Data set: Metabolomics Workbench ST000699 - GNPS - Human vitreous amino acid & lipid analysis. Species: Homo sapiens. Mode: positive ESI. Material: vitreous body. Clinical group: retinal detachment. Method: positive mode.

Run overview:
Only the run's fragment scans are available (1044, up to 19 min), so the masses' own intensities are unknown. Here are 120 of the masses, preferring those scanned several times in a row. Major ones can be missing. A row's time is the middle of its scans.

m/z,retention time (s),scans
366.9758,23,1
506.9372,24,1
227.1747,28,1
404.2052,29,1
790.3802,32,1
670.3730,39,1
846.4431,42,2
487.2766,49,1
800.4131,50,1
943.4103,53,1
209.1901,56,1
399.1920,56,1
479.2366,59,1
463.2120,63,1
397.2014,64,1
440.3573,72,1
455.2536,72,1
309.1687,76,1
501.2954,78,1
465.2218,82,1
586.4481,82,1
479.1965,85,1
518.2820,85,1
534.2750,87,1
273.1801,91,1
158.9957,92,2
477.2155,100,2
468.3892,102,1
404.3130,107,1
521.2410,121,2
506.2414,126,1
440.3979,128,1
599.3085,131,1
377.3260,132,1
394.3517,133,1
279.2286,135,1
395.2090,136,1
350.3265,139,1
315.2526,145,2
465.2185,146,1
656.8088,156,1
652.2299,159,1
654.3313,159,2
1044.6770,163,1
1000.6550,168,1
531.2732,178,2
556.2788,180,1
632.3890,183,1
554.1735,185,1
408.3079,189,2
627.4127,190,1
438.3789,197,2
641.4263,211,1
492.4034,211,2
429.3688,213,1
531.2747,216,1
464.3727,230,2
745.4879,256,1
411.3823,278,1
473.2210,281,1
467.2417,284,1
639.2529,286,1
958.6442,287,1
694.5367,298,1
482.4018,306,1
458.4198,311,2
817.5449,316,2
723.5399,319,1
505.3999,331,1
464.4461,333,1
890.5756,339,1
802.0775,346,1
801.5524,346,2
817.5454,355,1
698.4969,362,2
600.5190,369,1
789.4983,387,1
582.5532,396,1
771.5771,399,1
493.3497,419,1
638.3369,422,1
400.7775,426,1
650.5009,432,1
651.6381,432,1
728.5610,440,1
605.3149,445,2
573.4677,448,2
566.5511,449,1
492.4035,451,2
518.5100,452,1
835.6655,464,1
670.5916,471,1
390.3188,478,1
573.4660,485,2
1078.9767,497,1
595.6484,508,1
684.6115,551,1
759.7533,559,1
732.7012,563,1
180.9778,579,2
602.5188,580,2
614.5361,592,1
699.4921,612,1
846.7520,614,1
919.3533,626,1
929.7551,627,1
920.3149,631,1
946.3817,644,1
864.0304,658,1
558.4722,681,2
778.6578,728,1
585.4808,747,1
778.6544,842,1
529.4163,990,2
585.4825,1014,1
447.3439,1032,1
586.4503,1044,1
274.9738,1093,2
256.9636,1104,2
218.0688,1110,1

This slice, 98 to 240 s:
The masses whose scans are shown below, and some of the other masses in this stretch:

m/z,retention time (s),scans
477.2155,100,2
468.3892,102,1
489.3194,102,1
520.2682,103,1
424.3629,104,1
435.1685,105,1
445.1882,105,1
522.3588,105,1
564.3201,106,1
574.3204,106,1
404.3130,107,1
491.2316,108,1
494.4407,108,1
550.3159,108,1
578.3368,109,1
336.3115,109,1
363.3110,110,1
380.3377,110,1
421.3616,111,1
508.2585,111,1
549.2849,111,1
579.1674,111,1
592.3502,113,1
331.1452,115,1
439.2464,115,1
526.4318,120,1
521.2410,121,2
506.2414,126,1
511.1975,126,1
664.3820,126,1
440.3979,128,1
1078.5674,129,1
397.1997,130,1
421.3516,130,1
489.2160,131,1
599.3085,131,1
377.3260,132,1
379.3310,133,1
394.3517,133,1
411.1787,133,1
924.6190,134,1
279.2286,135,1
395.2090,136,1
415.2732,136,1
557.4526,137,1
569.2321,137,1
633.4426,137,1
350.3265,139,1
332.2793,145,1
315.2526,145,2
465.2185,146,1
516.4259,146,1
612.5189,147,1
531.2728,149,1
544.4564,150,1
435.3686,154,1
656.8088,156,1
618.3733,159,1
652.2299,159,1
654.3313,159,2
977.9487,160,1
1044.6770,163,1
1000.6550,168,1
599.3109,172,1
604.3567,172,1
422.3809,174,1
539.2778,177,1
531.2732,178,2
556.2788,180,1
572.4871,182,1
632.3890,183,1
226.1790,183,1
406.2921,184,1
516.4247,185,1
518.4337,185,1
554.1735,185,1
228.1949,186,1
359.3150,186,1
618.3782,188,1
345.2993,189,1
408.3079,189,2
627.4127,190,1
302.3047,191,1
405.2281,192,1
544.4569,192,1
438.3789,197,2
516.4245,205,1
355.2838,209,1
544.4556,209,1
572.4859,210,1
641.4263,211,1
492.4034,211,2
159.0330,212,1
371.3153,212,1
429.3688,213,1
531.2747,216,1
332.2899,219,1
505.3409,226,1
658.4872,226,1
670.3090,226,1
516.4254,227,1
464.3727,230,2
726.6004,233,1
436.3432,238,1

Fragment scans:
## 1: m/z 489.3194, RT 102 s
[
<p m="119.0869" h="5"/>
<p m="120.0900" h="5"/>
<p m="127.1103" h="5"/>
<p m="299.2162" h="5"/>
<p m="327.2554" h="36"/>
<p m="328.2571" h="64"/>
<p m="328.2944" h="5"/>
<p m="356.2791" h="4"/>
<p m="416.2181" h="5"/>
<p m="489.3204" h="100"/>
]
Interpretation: Composition C24H50KO7+; not identified further. Another ion of the same compound would help confirm this.

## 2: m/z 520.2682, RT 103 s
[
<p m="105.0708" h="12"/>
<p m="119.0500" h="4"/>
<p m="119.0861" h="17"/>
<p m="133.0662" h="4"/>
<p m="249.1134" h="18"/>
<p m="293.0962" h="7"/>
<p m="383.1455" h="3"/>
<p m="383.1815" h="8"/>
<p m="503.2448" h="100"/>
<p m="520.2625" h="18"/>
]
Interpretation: Ion formula probably C31H38NO6+. (p = 0.58).
Peaks:
  503.2448 C31H35O6+ loss of NH3
  249.1134 C14H17O4+
  133.0662 C9H9O+
  119.0861 C9H11+
  105.0708 C8H9+

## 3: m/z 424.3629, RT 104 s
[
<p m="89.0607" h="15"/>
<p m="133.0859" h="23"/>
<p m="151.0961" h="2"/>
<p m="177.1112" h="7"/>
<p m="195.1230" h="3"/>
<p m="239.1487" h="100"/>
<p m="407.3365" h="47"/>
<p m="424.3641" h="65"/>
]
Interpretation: Likely Laureth-5, CCCCCCCCCCCCOCCOCCOCCOCCOCCO or a close isomer (C22H46O6, [M+NH4]+). (p = 0.78).
Peaks:
  424.3641 C22H50NO6+ (precursor)
  407.3365 C22H47O6+ loss of NH3
  239.1487 C10H23O6+

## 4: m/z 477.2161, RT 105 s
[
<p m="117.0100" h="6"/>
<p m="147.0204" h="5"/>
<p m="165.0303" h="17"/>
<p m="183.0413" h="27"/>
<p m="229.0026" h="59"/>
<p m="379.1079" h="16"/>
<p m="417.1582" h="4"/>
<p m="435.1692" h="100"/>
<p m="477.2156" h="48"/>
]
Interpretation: Ion formula probably C22H39O7P2+. (p = 0.74).
Peaks:
  477.2156 C22H39O7P2+ (precursor)
  435.1692 C19H33O7P2+ loss of C3H6
  417.1582 C19H31O6P2+ loss of C3H8O
  379.1079 C15H25O7P2+ loss of C7H14
  229.0026 C5H11O6P2+
  165.0303 C5H10O4P+
  147.0204 C5H8O3P+

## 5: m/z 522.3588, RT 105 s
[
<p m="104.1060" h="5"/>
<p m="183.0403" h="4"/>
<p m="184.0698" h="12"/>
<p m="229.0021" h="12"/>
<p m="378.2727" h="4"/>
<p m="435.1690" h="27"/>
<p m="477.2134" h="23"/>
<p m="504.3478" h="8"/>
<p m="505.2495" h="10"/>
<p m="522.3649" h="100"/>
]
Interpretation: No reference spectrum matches. No confident formula. Precursor loses H2O to 504.3478. Small ions: 104.1060 C5H14NO+.

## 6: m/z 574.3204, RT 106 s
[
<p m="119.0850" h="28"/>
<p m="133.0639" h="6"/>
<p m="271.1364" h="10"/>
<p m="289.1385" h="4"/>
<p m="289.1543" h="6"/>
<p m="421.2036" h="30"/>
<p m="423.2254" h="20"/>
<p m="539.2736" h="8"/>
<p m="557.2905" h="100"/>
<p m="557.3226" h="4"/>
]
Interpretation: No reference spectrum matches. No confident formula.

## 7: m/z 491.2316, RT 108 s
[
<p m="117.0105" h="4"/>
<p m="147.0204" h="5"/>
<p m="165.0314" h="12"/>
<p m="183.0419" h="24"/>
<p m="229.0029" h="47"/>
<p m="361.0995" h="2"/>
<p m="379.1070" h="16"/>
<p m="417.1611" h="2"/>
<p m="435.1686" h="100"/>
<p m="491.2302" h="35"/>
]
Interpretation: Ion formula probably C23H41O7P2+. (p = 0.59).
Peaks:
  491.2302 C23H41O7P2+ (precursor)
  435.1686 C19H33O7P2+ loss of C4H8
  379.1070 C15H25O7P2+
  229.0029 C5H11O6P2+
  165.0314 C5H10O4P+
  147.0204 C5H8O3P+

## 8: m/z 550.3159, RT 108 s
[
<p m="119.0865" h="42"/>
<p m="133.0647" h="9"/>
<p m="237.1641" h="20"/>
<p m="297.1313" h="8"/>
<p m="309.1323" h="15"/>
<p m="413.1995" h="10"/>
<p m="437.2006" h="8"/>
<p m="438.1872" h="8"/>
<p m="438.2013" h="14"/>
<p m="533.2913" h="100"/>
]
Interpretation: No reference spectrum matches. Candidate ion formulas, none certain: C33H44NO6+ 0.55. If C33H44NO6+: peaks explained: 533.2913 C33H41O6+, 413.1995 C24H29O6+, 309.1323 C16H21O6+, 297.1313 C15H21O6+, 237.1641 C18H21+, 133.0647 C9H9O+, 119.0865 C9H11+. Precursor loses NH3 to 533.2913.

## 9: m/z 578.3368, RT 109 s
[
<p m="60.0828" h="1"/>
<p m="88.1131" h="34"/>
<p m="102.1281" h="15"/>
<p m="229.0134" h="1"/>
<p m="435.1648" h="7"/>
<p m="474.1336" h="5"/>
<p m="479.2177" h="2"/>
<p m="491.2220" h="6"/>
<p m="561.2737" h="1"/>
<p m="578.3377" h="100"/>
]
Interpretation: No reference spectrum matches. No confident formula. Small ions: 102.1281 C6H16N+, 88.1131 C5H14N+.

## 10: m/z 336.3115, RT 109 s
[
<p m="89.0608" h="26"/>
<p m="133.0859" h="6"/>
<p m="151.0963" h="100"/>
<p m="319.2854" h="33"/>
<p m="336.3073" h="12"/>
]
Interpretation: Likely Triethylene Glycol Monododecyl Ether, CCCCCCCCCCCCOCCOCCOCCO or a close isomer (C18H38O4, [M+NH4]+). (p = 0.80). Likely class: Organooxygen compounds.
Peaks:
  336.3073 C18H42NO4+ (precursor)
  319.2854 C18H39O4+ loss of NH3
  151.0963 C6H15O4+

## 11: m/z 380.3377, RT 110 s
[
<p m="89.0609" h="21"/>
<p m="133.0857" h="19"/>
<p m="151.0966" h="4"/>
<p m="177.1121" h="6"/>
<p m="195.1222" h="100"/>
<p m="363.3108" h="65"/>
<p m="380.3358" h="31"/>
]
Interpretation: Likely 3,6,9,12-Tetraoxatetracosan-1-ol, CCCCCCCCCCCCOCCOCCOCCOCCO or a close isomer (C20H42O5, [M+NH4]+). (p = 0.79).
Peaks:
  380.3358 C20H46NO5+ (precursor)
  363.3108 C20H43O5+ loss of NH3
  195.1222 C8H19O5+

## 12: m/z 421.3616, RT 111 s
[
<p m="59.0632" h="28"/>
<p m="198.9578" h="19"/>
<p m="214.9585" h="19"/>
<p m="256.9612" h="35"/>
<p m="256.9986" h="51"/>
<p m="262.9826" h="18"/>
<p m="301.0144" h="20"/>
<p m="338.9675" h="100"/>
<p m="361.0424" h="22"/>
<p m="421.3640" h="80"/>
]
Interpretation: Ion formula probably C22H49N2O5+. Another ion of the same compound would help confirm this.

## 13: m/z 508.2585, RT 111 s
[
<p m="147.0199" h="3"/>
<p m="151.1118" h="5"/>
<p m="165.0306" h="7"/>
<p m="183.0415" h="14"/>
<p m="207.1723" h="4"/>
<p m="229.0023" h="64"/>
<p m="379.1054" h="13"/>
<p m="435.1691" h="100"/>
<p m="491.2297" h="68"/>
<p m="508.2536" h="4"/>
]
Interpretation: Ion formula probably C23H44NO7P2+. (p = 0.57).
Peaks:
  508.2536 C23H44NO7P2+ (precursor)
  491.2297 C23H41O7P2+ loss of NH3
  435.1691 C19H33O7P2+ loss of C4H11N
  379.1054 C15H25O7P2+
  229.0023 C5H11O6P2+
  165.0306 C5H10O4P+
  151.1118 C10H15O+

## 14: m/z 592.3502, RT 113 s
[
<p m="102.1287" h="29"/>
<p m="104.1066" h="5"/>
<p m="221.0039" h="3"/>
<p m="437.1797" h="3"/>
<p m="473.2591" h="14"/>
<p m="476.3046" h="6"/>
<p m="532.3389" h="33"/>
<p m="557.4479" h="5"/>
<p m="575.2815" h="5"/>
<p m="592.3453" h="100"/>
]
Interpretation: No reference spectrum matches. No confident formula. Small ions: 104.1066 C5H14NO+, 102.1287 C6H16N+.

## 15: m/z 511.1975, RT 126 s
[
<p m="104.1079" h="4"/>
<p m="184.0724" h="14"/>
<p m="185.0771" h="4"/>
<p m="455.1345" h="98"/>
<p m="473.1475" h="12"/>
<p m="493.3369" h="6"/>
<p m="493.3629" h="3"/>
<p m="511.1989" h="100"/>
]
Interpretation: C23H38NaO7P2+; most likely C23H38O7P2 as [M+Na]+. No structure assigned. Another ion of the same compound would help confirm this. (p = 0.76).
Peaks:
  511.1989 C23H38NaO7P2+ (precursor)
  455.1345 C19H30NaO7P2+ loss of C4H8

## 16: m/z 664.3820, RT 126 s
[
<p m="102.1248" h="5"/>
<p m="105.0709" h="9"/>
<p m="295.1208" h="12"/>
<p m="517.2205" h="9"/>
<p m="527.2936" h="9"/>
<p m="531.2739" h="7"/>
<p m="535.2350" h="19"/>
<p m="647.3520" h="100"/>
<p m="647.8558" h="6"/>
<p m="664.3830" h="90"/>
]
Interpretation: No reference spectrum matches. No confident formula. Small ions: 105.0709 C8H9+.

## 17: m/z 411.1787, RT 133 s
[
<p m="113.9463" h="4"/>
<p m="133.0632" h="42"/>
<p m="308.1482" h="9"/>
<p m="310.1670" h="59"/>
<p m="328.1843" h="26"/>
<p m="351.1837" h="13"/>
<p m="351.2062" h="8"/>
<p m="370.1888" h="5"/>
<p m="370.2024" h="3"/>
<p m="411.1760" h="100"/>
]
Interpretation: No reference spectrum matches. Candidate ion formulas, none certain: C20H26F3N4S+ 0.64. The first would be C20H25F3N4S as [M+H]+. If C20H26F3N4S+: assigned ions: 351.2062 C20H26F3N2+, 328.1843 C19H26N3S+.

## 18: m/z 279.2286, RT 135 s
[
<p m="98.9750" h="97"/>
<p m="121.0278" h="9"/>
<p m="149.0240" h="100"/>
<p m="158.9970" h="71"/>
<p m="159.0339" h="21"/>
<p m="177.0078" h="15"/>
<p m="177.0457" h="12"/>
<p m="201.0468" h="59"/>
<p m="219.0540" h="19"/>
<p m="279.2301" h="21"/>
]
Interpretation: Ion formula probably C16H32NaO2+. Another ion of the same compound would help confirm this. Some main peaks are unassigned, so the spectrum may be mixed.

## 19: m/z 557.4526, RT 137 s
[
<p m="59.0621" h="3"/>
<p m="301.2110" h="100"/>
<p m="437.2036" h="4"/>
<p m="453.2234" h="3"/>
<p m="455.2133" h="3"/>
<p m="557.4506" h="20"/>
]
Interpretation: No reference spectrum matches. Candidate ion formulas, none certain: C31H61N2O6+ 0.10.

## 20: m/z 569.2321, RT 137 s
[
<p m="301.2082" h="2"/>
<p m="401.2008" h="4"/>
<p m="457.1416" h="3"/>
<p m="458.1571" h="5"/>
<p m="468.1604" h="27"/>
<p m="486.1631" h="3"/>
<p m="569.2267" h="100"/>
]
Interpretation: Ion formula probably C33H38KO6+. Another ion of the same compound would help confirm this.

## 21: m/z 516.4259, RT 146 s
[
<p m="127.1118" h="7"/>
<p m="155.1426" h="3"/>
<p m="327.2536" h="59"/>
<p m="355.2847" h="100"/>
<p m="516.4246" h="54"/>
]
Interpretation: C29H58NO6+; most likely C29H54O6 as [M+NH4]+. No structure assigned. (p = 0.99). Likely class: Glycerolipids.
Peaks:
  516.4246 C29H58NO6+ (precursor)
  355.2847 C21H39O4+
  327.2536 C19H35O4+
  127.1118 C8H15O+

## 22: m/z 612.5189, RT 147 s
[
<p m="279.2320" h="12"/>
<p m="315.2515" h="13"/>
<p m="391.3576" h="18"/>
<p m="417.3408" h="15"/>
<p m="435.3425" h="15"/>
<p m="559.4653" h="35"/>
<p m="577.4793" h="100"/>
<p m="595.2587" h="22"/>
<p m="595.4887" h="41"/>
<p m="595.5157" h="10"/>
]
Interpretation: Ion formula probably C36H70NO6+. Another ion of the same compound would help confirm this. (p = 0.54).
Peaks:
  595.4887 C36H67O6+ loss of NH3
  577.4793 C36H65O5+ loss of H2O + NH3
  391.3576 C26H47O2+
  315.2515 C18H35O4+
  279.2320 C18H31O2+

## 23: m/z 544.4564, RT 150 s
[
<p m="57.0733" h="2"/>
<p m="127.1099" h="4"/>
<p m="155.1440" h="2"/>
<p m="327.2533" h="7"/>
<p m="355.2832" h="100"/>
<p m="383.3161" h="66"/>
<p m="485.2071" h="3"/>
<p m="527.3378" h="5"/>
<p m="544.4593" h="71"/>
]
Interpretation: C31H62NO6+; most likely C31H58O6 as [M+NH4]+. No structure assigned. (p = 0.99). Likely class: Glycerolipids.
Peaks:
  544.4593 C31H62NO6+ (precursor)
  383.3161 C23H43O4+
  355.2832 C21H39O4+
  327.2533 C19H35O4+

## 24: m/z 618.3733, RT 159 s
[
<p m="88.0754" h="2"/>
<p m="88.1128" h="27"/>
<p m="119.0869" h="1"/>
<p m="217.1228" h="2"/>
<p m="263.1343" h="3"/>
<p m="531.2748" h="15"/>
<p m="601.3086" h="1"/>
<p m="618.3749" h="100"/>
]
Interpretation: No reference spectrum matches. No confident formula. Small ions: 88.1128 C5H14N+, 88.0754 C4H10NO+.

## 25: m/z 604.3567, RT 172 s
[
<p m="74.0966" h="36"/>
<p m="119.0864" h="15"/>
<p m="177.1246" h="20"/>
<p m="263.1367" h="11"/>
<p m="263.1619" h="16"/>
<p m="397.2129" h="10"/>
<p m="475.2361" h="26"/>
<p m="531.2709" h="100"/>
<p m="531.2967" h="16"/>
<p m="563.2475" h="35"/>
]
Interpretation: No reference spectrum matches. No confident formula. Small ions: 119.0864 C9H11+, 74.0966 C4H12N+.

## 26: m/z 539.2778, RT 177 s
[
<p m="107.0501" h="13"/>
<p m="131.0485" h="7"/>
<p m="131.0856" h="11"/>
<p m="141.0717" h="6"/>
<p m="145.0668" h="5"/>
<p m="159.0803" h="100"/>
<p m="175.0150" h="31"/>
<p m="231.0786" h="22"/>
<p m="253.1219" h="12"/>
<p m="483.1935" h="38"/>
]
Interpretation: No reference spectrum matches. No confident formula. Small ions: 131.0856 C10H11+, 107.0501 C7H7O+.

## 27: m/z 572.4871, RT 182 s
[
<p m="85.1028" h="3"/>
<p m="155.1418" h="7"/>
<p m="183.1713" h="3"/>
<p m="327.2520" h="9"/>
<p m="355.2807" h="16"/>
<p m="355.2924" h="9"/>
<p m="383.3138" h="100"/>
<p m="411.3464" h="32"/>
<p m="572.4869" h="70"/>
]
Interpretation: Level 3: TG 30:0 | C33H62O6 | [M+NH4]+. Only the total of carbons and double bonds is known.
Peaks:
  572.4869 C33H66NO6+ (precursor)
  411.3464 C25H47O4+
  383.3138 C23H43O4+
  327.2520 C19H35O4+

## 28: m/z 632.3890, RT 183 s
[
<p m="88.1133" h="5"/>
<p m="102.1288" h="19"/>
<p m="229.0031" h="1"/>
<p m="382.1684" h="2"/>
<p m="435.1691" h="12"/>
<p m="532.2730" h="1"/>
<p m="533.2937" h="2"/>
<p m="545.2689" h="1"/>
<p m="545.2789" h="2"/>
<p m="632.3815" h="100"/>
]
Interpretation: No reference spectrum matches. No confident formula. Small ions: 102.1288 C6H16N+, 88.1133 C5H14N+.

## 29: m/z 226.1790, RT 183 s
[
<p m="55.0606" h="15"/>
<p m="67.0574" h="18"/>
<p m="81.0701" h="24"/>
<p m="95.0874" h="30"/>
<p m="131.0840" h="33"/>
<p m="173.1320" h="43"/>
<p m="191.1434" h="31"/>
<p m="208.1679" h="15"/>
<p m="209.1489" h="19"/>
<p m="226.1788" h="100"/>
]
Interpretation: Composition C13H24NO2+; not identified further. This scan alone may not settle the call.

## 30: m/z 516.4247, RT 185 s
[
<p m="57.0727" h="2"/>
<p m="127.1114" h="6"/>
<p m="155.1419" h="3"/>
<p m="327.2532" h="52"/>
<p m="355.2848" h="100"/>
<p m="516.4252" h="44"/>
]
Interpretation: C29H58NO6+; most likely C29H54O6 as [M+NH4]+. No structure assigned. (p = 0.99).
Peaks:
  516.4252 C29H58NO6+ (precursor)
  355.2848 C21H39O4+
  327.2532 C19H35O4+
  127.1114 C8H15O+

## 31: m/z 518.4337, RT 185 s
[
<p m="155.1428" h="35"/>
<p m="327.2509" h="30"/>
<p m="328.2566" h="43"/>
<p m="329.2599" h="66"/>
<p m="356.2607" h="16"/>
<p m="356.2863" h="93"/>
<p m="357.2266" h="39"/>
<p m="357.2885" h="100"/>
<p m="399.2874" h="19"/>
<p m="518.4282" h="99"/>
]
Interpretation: Ion formula probably C29H58NO6+. The selected precursor is its M+2 isotope peak.

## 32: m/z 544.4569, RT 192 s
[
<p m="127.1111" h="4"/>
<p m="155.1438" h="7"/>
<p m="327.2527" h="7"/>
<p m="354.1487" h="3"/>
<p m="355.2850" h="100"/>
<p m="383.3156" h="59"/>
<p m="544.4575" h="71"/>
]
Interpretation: C31H62NO6+; most likely C31H58O6 as [M+NH4]+. No structure assigned. (p = 0.99). Likely class: Glycerolipids.
Peaks:
  544.4575 C31H62NO6+ (precursor)
  383.3156 C23H43O4+
  355.2850 C21H39O4+
  327.2527 C19H35O4+
  155.1438 C10H19O+

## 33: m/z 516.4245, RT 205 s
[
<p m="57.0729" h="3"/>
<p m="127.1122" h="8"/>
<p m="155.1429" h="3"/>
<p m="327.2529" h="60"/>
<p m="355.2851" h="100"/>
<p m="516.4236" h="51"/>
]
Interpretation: C29H58NO6+; most likely C29H54O6 as [M+NH4]+. No structure assigned. (p = 0.99). Likely class: Glycerolipids.
Peaks:
  516.4236 C29H58NO6+ (precursor)
  355.2851 C21H39O4+
  327.2529 C19H35O4+
  127.1122 C8H15O+

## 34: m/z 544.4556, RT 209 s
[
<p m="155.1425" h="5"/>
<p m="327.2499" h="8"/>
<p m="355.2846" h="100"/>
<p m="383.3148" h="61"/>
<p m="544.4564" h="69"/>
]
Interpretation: C31H62NO6+; most likely C31H58O6 as [M+NH4]+. No structure assigned. (p = 0.99).
Peaks:
  544.4564 C31H62NO6+ (precursor)
  383.3148 C23H43O4+
  355.2846 C21H39O4+
  155.1425 C10H19O+

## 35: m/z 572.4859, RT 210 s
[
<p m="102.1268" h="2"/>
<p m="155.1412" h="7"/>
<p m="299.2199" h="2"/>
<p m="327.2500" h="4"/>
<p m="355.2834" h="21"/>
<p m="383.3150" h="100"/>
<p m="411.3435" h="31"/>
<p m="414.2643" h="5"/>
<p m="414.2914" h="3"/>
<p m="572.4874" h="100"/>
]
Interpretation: [M+NH4]+ of TG 30:0, C33H62O6 (rule-based lipid annotation).
Peaks:
  572.4874 C33H66NO6+ (precursor)
  383.3150 C23H43O4+
  355.2834 C21H39O4+

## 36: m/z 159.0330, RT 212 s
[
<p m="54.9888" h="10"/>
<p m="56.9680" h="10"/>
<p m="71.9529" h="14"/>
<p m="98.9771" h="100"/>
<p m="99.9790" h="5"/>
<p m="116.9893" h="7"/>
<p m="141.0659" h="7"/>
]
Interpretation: Likely inorganic or metal-containing ion. (p = 0.80)

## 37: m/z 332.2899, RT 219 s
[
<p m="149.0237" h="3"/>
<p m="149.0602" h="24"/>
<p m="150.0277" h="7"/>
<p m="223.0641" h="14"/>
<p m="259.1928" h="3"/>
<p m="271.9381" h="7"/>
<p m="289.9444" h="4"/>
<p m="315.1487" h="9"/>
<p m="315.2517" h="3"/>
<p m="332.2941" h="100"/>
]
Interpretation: Ion formula probably C20H39NNaO+. Another ion of the same compound would help confirm this.

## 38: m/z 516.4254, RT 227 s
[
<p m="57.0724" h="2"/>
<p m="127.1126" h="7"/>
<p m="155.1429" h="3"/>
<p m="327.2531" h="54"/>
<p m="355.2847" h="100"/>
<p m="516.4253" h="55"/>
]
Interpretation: C29H58NO6+; most likely C29H54O6 as [M+NH4]+. No structure assigned. (p = 0.99).
Peaks:
  516.4253 C29H58NO6+ (precursor)
  355.2847 C21H39O4+
  327.2531 C19H35O4+
  127.1126 C8H15O+

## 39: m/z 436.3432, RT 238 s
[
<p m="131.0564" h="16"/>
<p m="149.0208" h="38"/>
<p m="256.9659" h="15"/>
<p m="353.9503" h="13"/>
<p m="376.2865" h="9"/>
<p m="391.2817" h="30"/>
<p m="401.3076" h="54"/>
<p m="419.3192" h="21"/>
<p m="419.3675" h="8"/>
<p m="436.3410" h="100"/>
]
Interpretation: Ion formula probably C26H46NO4+.

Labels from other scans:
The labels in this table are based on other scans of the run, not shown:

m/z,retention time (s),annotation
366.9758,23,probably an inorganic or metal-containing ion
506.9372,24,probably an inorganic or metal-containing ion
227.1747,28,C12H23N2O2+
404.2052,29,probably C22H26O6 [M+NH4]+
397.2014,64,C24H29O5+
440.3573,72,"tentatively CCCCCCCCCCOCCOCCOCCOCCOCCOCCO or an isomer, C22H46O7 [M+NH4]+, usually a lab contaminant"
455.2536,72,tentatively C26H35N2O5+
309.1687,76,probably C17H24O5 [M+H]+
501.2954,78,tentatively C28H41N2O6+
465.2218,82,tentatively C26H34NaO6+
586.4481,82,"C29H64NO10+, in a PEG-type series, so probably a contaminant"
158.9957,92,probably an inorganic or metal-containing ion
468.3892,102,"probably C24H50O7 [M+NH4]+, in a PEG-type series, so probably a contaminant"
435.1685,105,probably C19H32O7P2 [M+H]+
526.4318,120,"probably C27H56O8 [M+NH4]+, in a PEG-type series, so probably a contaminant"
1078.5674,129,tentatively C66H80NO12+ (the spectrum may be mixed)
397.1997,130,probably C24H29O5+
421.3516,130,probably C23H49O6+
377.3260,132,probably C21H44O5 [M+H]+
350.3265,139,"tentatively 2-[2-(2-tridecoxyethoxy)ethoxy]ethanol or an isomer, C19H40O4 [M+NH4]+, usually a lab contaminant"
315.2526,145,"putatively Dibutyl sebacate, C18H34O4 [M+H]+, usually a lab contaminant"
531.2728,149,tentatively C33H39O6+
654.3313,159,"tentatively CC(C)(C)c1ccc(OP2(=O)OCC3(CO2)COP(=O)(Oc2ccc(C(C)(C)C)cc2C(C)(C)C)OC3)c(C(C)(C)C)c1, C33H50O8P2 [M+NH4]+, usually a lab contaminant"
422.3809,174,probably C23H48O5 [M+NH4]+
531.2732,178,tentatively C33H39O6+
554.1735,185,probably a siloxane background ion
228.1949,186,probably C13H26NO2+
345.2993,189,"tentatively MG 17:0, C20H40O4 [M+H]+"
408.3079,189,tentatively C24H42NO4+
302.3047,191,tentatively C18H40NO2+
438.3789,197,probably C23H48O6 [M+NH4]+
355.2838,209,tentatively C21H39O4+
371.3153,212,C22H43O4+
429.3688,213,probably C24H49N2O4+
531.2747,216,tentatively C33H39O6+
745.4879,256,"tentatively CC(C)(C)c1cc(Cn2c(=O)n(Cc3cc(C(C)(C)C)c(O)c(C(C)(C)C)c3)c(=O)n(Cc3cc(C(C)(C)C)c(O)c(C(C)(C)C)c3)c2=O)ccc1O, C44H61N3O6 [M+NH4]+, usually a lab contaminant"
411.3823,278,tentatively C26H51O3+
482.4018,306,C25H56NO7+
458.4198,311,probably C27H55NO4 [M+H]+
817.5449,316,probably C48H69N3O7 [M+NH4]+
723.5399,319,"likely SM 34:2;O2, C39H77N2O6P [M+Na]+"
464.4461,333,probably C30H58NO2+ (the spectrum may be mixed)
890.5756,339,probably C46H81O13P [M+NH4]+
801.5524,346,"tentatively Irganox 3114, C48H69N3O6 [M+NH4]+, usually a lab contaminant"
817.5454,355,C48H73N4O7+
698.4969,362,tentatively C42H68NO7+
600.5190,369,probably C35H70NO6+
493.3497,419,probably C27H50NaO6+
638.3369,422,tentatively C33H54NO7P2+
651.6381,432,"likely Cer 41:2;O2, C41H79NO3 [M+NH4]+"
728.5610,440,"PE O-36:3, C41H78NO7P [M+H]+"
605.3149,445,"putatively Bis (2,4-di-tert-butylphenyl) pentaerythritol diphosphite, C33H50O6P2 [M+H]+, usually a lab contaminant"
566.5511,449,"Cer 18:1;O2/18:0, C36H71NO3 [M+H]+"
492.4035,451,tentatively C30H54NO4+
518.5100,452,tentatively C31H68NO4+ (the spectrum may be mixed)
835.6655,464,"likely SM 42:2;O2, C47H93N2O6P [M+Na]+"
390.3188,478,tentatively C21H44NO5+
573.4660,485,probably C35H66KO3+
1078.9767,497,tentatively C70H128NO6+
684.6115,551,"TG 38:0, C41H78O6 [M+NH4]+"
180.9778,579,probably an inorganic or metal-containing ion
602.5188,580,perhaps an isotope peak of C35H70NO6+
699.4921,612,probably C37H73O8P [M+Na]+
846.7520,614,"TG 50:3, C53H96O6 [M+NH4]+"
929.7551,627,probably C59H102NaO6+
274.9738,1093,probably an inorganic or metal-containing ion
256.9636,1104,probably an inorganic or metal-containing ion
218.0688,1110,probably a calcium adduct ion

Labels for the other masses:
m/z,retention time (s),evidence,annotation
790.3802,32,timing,probably [2M+NH4]+ of the molecule that gives 404.2052 (C22H26O6)
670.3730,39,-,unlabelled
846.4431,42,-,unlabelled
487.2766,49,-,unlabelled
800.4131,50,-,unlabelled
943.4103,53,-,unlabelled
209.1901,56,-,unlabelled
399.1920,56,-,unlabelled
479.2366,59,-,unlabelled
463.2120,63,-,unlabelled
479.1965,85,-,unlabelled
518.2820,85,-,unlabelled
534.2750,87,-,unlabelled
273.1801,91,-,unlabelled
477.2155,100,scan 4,tentatively C22H39O7P2+
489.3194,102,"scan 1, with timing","probably [M+K]+ of the molecule that gives 468.3892 (C24H50O7), in a PEG-type series, so probably a contaminant"
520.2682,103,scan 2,tentatively C31H38NO6+
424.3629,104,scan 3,"likely Laureth-5 or an isomer, C22H46O6 [M+NH4]+, usually a lab contaminant"
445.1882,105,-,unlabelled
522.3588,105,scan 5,unlabelled
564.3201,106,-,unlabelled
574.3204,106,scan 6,unlabelled
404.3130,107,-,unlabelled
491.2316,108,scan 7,tentatively C23H41O7P2+
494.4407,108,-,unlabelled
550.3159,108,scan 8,unlabelled
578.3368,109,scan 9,unlabelled
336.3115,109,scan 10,"likely Triethylene Glycol Monododecyl Ether or an isomer, C18H38O4 [M+NH4]+, usually a lab contaminant"
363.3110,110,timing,"probably [M+H]+ of the molecule that gives 380.3377 (likely 3,6,9,12-Tetraoxatetracosan-1-ol or an isomer), usually a lab contaminant"
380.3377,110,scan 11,"likely 3,6,9,12-Tetraoxatetracosan-1-ol or an isomer, C20H42O5 [M+NH4]+, usually a lab contaminant"
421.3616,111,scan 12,tentatively C22H49N2O5+
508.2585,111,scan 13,tentatively C23H44NO7P2+
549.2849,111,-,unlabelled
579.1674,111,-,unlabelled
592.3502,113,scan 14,unlabelled
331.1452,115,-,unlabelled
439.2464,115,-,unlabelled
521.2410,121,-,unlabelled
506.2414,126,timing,probably [M+NH4]+ of the molecule that gives 511.1975 (C23H38O7P2)
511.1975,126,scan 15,probably C23H38O7P2 [M+Na]+
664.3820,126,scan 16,unlabelled
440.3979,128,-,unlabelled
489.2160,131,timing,probably [M+H]+ of the molecule that gives 511.1975 (C23H38O7P2)
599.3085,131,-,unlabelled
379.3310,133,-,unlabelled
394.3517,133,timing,probably [M+NH4]+ of the molecule that gives 377.3260 (C21H44O5)
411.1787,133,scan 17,unlabelled
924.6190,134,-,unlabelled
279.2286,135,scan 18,tentatively C16H32NaO2+ (the spectrum may be mixed)
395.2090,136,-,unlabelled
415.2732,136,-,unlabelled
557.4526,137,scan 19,unlabelled
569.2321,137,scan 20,tentatively C33H38KO6+
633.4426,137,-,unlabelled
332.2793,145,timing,"probably [M+NH4]+ of the molecule that gives 315.2526 (putatively Dibutyl sebacate), usually a lab contaminant"
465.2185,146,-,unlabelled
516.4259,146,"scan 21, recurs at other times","probably C29H54O6 [M+NH4]+ (perhaps background, or a peak's tail)"
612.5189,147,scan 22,tentatively C36H70NO6+
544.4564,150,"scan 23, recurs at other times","probably C31H58O6 [M+NH4]+ (perhaps background, or a peak's tail)"
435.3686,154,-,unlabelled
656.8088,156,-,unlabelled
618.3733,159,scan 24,unlabelled
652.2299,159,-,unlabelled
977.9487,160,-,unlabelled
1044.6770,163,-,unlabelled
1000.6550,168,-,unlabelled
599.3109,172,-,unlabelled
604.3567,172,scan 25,unlabelled
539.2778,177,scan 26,unlabelled
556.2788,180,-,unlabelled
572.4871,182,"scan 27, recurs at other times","TG 30:0, C33H62O6 [M+NH4]+ (perhaps background, or a peak's tail)"
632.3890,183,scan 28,unlabelled
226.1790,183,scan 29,probably C13H24NO2+
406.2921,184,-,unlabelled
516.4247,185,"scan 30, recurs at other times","probably C29H54O6 [M+NH4]+ (perhaps background, or a peak's tail)"
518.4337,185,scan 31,perhaps an isotope peak of C29H58NO6+
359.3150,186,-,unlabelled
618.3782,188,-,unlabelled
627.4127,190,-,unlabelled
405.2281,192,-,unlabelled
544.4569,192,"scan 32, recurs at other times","probably C31H58O6 [M+NH4]+ (perhaps background, or a peak's tail)"
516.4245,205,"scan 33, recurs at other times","probably C29H54O6 [M+NH4]+ (perhaps background, or a peak's tail)"
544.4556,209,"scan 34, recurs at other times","probably C31H58O6 [M+NH4]+ (perhaps background, or a peak's tail)"
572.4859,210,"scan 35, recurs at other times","TG 30:0, C33H62O6 [M+NH4]+ (perhaps background, or a peak's tail)"
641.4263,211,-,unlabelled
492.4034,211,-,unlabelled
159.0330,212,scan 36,probably an inorganic or metal-containing ion
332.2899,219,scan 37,tentatively C20H39NNaO+
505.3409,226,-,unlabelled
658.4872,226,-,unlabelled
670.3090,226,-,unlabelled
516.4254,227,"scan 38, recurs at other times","probably C29H54O6 [M+NH4]+ (perhaps background, or a peak's tail)"
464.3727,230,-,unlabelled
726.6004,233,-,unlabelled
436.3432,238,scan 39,tentatively C26H46NO4+
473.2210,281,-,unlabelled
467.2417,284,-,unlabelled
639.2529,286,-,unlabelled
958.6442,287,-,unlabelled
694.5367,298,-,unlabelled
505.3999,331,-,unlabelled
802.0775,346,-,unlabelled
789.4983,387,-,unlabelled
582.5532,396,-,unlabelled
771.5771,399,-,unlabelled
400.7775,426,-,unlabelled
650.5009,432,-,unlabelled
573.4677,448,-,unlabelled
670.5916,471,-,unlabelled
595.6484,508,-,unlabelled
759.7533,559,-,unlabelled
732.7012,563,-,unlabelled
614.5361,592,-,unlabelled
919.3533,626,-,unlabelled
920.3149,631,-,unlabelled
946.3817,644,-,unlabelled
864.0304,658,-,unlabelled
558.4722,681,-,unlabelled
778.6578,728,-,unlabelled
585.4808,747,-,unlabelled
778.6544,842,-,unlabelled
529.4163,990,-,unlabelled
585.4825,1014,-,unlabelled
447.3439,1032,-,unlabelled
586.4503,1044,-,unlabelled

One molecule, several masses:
- At 29 s, 2 masses probably come from one molecule, C22H26O6: 404.2052 [M+NH4]+ and 790.3802 [2M+NH4]+.
- At 102 s, 2 masses probably come from one molecule, C24H50O7, in a PEG-type series, so probably a contaminant: 468.3892 [M+NH4]+ and 489.3194 [M+K]+.
- At 110 s, 2 masses probably come from one molecule, likely 3,6,9,12-Tetraoxatetracosan-1-ol or an isomer (C20H42O5), usually a lab contaminant: 380.3377 [M+NH4]+ and 363.3110 [M+H]+.
- At 126 s, 3 masses probably come from one molecule, C23H38O7P2: 511.1975 [M+Na]+, 489.2160 [M+H]+ and 506.2414 [M+NH4]+.
- At 132 s, 2 masses probably come from one molecule, C21H44O5: 377.3260 [M+H]+ and 394.3517 [M+NH4]+.
- At 145 s, 2 masses probably come from one molecule, putatively Dibutyl sebacate (C18H34O4), usually a lab contaminant: 315.2526 [M+H]+ and 332.2793 [M+NH4]+.